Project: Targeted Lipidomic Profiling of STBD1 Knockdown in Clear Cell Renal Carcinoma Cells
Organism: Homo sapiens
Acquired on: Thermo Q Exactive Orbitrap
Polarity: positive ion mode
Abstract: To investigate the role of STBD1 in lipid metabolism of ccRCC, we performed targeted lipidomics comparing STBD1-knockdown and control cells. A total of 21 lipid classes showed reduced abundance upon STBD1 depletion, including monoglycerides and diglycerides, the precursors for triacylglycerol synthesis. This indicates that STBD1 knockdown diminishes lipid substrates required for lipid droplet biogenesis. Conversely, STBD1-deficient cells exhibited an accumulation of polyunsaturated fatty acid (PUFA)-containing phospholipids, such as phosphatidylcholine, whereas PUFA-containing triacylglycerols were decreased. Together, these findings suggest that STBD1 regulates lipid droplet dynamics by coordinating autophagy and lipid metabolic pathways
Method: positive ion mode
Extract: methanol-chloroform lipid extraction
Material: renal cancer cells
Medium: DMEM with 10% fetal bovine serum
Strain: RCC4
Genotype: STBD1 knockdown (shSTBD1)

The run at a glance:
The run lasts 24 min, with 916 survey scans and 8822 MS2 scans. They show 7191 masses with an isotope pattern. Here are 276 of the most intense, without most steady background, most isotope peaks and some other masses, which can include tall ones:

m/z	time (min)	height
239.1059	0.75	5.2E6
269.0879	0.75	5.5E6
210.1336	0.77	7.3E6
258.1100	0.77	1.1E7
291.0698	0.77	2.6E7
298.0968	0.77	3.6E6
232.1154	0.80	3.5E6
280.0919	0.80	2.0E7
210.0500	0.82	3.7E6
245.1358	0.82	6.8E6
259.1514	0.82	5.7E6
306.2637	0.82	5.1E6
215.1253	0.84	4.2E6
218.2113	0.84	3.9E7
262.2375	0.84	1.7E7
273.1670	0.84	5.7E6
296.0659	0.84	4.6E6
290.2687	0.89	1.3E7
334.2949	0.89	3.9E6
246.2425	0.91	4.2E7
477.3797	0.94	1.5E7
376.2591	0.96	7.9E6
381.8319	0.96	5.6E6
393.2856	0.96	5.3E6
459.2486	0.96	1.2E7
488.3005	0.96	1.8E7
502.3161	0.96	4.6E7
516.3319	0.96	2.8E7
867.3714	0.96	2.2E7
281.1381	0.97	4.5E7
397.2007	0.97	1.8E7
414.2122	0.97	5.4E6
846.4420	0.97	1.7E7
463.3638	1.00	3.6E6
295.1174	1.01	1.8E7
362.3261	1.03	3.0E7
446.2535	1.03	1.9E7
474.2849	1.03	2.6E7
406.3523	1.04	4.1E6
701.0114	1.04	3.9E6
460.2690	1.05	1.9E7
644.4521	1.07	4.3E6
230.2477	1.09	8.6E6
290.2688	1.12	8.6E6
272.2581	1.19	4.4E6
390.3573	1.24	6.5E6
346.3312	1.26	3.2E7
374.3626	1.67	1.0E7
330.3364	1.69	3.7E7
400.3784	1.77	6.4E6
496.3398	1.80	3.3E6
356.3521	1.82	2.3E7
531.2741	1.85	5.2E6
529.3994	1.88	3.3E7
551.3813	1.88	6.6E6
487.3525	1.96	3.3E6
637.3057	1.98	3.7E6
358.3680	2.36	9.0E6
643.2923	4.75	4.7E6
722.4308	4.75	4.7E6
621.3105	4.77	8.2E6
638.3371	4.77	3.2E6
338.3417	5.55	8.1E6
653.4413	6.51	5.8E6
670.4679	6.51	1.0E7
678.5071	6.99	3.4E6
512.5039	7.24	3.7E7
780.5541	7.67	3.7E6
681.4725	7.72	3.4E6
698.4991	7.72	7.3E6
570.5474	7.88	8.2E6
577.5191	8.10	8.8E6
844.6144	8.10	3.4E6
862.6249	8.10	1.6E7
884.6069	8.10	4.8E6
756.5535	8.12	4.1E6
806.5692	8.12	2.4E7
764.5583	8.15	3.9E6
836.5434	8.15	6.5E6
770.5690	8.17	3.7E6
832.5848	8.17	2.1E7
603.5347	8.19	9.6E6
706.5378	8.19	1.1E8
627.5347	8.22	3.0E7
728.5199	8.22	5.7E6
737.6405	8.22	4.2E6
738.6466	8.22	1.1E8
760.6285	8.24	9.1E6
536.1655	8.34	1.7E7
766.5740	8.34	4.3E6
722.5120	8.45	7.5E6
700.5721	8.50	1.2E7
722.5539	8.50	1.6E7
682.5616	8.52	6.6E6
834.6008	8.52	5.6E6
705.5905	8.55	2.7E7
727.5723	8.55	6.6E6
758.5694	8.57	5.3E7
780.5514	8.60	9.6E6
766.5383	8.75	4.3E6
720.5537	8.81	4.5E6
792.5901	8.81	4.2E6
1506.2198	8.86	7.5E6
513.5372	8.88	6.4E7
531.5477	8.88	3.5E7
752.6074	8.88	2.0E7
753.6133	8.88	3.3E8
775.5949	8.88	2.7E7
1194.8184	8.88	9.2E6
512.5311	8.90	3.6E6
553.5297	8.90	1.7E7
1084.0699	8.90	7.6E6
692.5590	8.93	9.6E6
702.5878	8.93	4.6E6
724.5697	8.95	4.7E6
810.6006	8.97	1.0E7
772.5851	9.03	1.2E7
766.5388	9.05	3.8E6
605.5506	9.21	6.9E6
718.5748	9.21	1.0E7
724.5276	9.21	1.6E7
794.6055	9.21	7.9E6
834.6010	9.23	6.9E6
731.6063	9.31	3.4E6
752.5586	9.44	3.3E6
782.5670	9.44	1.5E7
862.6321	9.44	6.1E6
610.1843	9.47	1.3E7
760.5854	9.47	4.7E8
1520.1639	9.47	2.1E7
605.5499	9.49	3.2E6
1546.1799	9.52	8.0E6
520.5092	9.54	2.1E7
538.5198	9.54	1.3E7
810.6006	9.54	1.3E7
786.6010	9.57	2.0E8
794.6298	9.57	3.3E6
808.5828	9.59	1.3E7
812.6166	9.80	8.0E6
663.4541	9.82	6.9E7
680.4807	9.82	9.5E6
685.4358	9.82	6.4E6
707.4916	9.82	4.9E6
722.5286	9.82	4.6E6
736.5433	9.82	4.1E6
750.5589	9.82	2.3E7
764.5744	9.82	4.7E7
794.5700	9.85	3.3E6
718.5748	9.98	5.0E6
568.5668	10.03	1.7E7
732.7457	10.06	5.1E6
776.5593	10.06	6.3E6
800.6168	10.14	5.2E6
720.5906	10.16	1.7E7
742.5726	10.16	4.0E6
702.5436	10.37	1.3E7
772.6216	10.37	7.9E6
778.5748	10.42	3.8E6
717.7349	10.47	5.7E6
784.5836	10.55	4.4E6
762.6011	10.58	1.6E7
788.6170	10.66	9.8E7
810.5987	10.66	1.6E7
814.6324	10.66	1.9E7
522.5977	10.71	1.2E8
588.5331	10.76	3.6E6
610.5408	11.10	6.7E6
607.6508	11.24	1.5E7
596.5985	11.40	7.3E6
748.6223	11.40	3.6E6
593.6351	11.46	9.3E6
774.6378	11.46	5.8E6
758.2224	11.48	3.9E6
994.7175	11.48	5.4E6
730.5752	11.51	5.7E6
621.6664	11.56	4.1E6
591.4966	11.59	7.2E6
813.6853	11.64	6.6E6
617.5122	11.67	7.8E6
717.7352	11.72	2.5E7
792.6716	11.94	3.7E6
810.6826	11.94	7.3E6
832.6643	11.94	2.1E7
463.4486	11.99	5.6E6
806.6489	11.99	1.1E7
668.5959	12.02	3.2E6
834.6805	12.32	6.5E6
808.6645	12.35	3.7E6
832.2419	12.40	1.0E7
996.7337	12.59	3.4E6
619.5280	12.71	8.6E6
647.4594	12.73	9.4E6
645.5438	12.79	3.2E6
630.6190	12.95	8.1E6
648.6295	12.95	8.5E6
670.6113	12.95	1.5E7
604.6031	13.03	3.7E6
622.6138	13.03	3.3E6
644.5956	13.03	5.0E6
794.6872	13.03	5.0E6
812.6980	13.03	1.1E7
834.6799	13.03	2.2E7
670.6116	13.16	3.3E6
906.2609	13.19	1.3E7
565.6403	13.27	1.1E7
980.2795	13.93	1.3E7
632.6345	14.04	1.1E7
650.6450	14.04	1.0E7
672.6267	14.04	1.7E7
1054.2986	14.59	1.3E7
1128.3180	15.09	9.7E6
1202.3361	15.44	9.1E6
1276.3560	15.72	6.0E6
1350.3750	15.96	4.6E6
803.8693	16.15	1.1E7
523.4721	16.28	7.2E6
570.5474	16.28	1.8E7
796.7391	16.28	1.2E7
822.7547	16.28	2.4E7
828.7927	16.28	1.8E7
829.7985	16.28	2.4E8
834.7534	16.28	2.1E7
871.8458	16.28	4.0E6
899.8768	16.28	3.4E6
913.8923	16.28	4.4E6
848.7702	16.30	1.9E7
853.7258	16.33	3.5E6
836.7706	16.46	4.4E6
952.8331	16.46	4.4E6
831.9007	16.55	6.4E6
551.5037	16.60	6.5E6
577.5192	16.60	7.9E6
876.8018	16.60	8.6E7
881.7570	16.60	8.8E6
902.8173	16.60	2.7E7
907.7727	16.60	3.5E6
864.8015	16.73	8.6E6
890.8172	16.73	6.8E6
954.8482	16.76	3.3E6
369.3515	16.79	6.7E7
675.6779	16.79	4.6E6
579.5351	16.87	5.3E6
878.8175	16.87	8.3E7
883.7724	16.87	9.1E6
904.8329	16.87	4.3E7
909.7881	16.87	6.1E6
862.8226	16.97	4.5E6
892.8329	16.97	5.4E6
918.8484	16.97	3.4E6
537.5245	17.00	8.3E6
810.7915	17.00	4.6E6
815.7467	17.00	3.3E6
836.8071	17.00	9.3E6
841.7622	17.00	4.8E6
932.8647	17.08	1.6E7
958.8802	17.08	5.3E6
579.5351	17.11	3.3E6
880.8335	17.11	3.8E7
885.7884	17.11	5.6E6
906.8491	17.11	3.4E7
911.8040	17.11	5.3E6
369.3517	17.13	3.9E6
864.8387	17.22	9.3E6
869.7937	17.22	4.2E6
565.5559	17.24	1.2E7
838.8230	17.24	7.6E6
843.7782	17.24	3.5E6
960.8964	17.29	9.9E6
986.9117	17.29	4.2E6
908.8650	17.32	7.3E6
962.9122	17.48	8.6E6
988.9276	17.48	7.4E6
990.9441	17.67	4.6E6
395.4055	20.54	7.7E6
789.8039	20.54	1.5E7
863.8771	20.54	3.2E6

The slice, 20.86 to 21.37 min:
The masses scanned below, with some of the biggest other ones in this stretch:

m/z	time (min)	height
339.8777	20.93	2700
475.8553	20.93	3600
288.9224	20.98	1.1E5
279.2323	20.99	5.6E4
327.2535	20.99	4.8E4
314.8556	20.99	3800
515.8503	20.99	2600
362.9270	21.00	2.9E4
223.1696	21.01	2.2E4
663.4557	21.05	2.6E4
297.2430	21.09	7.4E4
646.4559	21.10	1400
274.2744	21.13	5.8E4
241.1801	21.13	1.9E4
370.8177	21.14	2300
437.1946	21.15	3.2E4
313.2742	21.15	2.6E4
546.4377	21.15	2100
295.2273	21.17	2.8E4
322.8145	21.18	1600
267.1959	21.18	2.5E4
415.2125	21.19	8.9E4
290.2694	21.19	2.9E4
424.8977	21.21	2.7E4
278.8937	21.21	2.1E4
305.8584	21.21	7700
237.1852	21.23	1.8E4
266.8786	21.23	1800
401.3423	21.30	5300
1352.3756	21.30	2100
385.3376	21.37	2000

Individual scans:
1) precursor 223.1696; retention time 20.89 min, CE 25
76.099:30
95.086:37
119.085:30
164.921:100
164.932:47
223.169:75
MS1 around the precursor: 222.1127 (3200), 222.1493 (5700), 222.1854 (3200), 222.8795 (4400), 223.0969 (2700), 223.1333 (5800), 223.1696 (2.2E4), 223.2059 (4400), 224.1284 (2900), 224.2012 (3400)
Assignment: Tentative composition C14H23O2+. This scan alone may not settle the call. The spectrum may be mixed.

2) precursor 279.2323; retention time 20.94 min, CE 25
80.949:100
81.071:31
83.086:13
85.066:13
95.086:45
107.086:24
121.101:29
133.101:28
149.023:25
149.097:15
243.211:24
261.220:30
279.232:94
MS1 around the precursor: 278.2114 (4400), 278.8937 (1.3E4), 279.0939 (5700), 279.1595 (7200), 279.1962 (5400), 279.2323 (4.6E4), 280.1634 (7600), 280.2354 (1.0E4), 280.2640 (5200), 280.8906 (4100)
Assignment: Ion formula C18H31O2+; adduct and structure open. Estimated probability 1.00.
Assigned peaks:
279.232 C18H31O2+ precursor
149.097 C10H13O+
133.101 C10H13+
121.101 C9H13+
107.086 C8H11+
95.086 C7H11+
85.066 C5H9O+
83.086 C6H11+
81.071 C6H9+

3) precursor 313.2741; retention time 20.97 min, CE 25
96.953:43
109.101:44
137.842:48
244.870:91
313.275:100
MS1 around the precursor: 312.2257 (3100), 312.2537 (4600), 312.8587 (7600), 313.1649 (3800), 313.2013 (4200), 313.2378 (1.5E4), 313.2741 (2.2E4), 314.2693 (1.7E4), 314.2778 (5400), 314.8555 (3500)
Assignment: Tentative composition C19H37O3+. This scan alone may not settle the call. Much of the strong signal is not assigned to this ion. The spectrum may be mixed.

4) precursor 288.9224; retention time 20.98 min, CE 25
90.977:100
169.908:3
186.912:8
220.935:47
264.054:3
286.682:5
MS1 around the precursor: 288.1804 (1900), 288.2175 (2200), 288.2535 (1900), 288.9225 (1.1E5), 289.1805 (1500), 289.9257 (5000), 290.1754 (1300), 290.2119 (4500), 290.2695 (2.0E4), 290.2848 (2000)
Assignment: Reads as inorganic or metal-containing ion. Estimated probability 0.80.

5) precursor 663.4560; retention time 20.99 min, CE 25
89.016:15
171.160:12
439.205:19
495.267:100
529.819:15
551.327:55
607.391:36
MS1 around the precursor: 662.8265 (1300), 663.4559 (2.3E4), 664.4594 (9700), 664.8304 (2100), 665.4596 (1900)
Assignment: Tentative composition C42H64O4P+. This scan alone may not settle the call. Estimated probability 0.73.
Structure candidates for C42H63O4P [M+H]+, most likely first:
Tris(2,4-di-tert-butylphenyl)phosphate, CC(C)(C)c1ccc(OP(=O)(Oc2ccc(C(C)(C)C)cc2C(C)(C)C)Oc2ccc(C(C)(C)C)cc2C(C)(C)C)c(C(C)(C)C)c1: 0.20
something else: 0.80
Assigned peaks:
495.267 C30H40O4P+
439.205 C26H32O4P+

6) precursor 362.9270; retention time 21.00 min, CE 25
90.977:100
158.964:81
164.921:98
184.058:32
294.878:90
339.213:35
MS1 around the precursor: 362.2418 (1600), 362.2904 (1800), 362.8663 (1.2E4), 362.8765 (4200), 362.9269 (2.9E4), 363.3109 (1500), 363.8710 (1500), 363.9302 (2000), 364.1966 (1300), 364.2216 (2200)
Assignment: Reads as salt cluster ion. Estimated probability 0.80.

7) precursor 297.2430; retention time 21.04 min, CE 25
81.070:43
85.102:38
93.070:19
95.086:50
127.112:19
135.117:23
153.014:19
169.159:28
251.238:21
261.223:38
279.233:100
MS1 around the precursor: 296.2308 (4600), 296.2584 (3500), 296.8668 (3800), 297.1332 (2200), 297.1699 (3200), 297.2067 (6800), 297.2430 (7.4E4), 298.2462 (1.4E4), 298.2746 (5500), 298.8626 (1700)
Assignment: Ion formula C18H33O3+; adduct and structure open. Estimated probability 1.00.
Assigned peaks:
279.233 C18H31O2+
261.223 C18H29O+
251.238 C17H31O+
169.159 C11H21O+
135.117 C10H15+
127.112 C8H15O+
95.086 C7H11+
93.070 C7H9+
85.102 C6H13+
81.070 C6H9+

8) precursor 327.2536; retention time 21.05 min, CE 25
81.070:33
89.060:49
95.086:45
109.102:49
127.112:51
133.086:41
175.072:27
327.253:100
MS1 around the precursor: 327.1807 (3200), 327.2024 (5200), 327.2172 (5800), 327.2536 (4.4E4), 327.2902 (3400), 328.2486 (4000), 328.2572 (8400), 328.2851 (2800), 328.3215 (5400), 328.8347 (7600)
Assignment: Ion formula C19H35O4+; adduct and structure open. Estimated probability 1.00.
Assigned peaks:
327.253 C19H35O4+ precursor
127.112 C8H15O+
109.102 C8H13+
95.086 C7H11+
81.070 C6H9+

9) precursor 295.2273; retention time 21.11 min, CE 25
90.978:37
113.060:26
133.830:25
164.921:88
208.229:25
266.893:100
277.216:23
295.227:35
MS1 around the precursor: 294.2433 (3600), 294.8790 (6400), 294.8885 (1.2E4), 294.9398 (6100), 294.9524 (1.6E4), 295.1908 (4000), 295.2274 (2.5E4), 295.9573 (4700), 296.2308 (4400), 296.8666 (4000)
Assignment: Tentative composition C18H31O3+. This scan alone may not settle the call. Much of the strong signal is not assigned to this ion. The spectrum may be mixed.

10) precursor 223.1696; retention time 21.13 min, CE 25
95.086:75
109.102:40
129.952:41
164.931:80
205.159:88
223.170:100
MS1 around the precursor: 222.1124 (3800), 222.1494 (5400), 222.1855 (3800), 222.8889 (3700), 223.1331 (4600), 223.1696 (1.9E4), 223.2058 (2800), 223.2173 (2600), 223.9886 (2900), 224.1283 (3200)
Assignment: Ion formula C14H23O2+; adduct and structure open. Estimated probability 0.95.
Structure candidates for C14H22O2 [M+H]+, most likely first:
CC1CCC2C(=O)C3(O)CCCC13C2(C)C: 0.11
CC12CCC(C1)C(C)(C)C1(CCCO1)C2=O: 0.07
C=C(C)C1CC(O)C2(C)CC=CCC2(O)C1: 0.07
something else: 0.75
Assigned peaks:
223.170 C14H23O2+ precursor
205.159 C14H21O+
109.102 C8H13+
95.086 C7H11+

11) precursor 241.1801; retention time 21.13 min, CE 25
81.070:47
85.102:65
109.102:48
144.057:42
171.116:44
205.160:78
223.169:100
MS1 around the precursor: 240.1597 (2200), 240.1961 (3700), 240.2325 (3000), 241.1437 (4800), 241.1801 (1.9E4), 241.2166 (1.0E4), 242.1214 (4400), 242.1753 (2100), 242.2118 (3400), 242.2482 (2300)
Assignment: Ion formula C14H25O3+; adduct and structure open. Estimated probability 0.93. The spectrum may be mixed.
Assigned peaks:
205.160 C14H21O+
109.102 C8H13+
85.102 C6H13+
81.070 C6H9+

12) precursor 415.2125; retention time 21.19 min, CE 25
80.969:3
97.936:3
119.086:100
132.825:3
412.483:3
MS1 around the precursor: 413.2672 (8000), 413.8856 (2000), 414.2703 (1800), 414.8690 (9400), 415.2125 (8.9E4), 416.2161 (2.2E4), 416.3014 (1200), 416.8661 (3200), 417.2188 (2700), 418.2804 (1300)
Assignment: Tentative composition C24H31O6+. Estimated probability 0.51.
Structure candidates for C24H32O7 [M+H-H2O]+, most likely first:
Schizandrin, COc1cc2c(c(OC)c1OC)-c1c(cc(OC)c(OC)c1OC)CC(C)(O)C(C)C2: 0.34
something else: 0.66
Assigned peaks:
119.086 C9H11+

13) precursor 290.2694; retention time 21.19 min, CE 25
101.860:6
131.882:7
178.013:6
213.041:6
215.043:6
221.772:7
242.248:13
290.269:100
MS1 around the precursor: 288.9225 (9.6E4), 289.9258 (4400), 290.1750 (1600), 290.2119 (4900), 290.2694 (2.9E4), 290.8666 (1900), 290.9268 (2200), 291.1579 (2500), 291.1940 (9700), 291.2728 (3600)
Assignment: Tentative composition C16H36NO3+. This scan alone may not settle the call.

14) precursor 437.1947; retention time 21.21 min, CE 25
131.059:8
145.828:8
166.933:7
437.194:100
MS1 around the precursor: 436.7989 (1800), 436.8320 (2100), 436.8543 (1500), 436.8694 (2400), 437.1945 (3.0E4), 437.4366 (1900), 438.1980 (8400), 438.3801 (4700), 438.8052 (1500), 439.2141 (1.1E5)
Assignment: Tentative composition C24H30NaO6+. This ion alone may not settle the call.

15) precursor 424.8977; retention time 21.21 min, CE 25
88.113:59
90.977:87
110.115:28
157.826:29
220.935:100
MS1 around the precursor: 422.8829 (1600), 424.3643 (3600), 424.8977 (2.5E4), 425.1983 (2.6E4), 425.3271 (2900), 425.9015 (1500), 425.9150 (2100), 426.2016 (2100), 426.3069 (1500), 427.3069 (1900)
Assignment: Reads as inorganic or metal-containing ion. Estimated probability 0.65. The spectrum may be mixed.

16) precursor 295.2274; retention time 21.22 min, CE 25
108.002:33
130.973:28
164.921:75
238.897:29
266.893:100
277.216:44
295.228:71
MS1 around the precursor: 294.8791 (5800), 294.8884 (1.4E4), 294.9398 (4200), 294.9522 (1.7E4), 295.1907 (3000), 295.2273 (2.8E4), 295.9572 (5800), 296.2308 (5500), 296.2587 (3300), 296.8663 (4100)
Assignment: Tentative composition C18H31O3+. This scan alone may not settle the call. Much of the strong signal is not assigned to this ion. The spectrum may be mixed.

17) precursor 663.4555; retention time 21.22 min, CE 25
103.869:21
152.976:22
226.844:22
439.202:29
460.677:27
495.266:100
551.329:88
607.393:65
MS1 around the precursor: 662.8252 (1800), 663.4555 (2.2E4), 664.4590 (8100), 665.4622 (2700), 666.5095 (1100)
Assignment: [M+H]+ of C42H63O4P, probably Tris(2,4-di-tert-butylphenyl)phosphate, CC(C)(C)c1ccc(OP(=O)(Oc2ccc(C(C)(C)C)cc2C(C)(C)C)Oc2ccc(C(C)(C)C)cc2C(C)(C)C)c(C(C)(C)C)c1.

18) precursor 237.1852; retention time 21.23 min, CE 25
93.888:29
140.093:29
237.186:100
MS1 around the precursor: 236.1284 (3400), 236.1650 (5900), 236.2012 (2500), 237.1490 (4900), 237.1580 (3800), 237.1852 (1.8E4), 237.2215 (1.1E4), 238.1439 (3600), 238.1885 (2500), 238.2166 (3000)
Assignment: Ion formula C15H25O2+; adduct and structure open. This scan alone may not settle the call. The spectrum may be mixed.

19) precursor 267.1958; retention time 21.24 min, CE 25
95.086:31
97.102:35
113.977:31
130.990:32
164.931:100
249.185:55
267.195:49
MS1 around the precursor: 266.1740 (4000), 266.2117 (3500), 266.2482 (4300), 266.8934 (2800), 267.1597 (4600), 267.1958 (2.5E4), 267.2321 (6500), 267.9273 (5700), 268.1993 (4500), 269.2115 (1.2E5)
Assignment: Tentative composition C16H27O3+. This scan alone may not settle the call.

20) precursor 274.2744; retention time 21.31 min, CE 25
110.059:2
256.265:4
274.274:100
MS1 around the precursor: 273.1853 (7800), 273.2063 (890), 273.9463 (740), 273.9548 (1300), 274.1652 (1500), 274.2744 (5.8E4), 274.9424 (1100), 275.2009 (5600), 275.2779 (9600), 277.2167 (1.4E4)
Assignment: Tentative composition C16H36NO2+. This scan alone may not settle the call. Estimated probability 0.75.
Structure candidates for C16H32O2 [M+NH4]+, most likely first:
Palmitic acid, CCCCCCCCCCCCCCCC(=O)O: 0.29
something else: 0.71
Assigned peaks:
274.274 C16H36NO2+ precursor
256.265 C16H34NO+

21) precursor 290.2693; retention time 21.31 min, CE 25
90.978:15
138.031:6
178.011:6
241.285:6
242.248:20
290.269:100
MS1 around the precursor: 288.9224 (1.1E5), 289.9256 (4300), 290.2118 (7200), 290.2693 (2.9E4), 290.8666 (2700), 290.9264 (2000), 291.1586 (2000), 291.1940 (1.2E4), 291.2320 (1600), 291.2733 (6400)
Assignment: Tentative composition C16H36NO3+.

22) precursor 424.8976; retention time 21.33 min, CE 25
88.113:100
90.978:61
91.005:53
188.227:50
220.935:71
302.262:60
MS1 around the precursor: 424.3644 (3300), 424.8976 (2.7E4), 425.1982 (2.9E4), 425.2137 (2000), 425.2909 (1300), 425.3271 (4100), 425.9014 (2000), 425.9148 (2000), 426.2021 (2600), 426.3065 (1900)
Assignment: Reads as inorganic or metal-containing ion. This scan alone may not settle the call. Estimated probability 0.78. The spectrum may be mixed.

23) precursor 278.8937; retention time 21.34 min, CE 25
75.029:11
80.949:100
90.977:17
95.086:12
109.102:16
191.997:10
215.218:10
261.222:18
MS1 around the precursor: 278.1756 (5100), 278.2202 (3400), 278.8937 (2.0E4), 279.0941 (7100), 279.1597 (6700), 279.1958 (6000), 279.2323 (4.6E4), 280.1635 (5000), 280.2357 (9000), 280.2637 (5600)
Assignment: Unknown. The spectrum may be mixed.

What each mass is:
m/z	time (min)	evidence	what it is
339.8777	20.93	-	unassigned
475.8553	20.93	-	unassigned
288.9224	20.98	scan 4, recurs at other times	probably an inorganic or metal-containing ion (perhaps background, or a peak's tail)
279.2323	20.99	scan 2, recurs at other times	C18H31O2+ (perhaps background, or a peak's tail)
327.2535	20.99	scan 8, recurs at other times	C19H35O4+ (perhaps background, or a peak's tail)
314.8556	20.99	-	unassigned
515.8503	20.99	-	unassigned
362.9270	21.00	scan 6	probably a salt cluster ion
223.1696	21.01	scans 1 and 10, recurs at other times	tentatively C14H23O2+ (the spectrum may be mixed) (perhaps background, or a peak's tail)
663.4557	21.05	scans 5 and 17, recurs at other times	likely Tris(2,4-di-tert-butylphenyl)phosphate, C42H63O4P [M+H]+, usually a lab contaminant (perhaps background, or a peak's tail)
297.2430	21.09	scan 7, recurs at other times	C18H33O3+ (perhaps background, or a peak's tail)
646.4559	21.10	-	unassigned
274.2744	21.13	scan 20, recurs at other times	tentatively C16H36NO2+ (perhaps background, or a peak's tail)
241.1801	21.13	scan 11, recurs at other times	C14H25O3+ (the spectrum may be mixed) (perhaps background, or a peak's tail)
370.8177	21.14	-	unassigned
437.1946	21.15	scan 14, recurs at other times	tentatively C24H30NaO6+ (perhaps background, or a peak's tail)
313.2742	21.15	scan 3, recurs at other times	tentatively C19H37O3+ (the spectrum may be mixed) (perhaps background, or a peak's tail)
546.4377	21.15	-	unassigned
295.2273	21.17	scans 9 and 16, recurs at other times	tentatively C18H31O3+ (the spectrum may be mixed) (perhaps background, or a peak's tail)
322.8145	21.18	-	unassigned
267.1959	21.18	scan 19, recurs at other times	tentatively C16H27O3+ (perhaps background, or a peak's tail)
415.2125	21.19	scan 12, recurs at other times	tentatively C24H31O6+ (perhaps background, or a peak's tail)
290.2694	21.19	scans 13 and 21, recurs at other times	tentatively C16H36NO3+ (perhaps background, or a peak's tail)
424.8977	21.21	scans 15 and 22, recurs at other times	probably an inorganic or metal-containing ion (perhaps background, or a peak's tail)
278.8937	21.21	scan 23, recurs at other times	unassigned (perhaps background, or a peak's tail)
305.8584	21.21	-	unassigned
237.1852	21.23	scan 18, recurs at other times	probably C15H25O2+ (the spectrum may be mixed) (perhaps background, or a peak's tail)
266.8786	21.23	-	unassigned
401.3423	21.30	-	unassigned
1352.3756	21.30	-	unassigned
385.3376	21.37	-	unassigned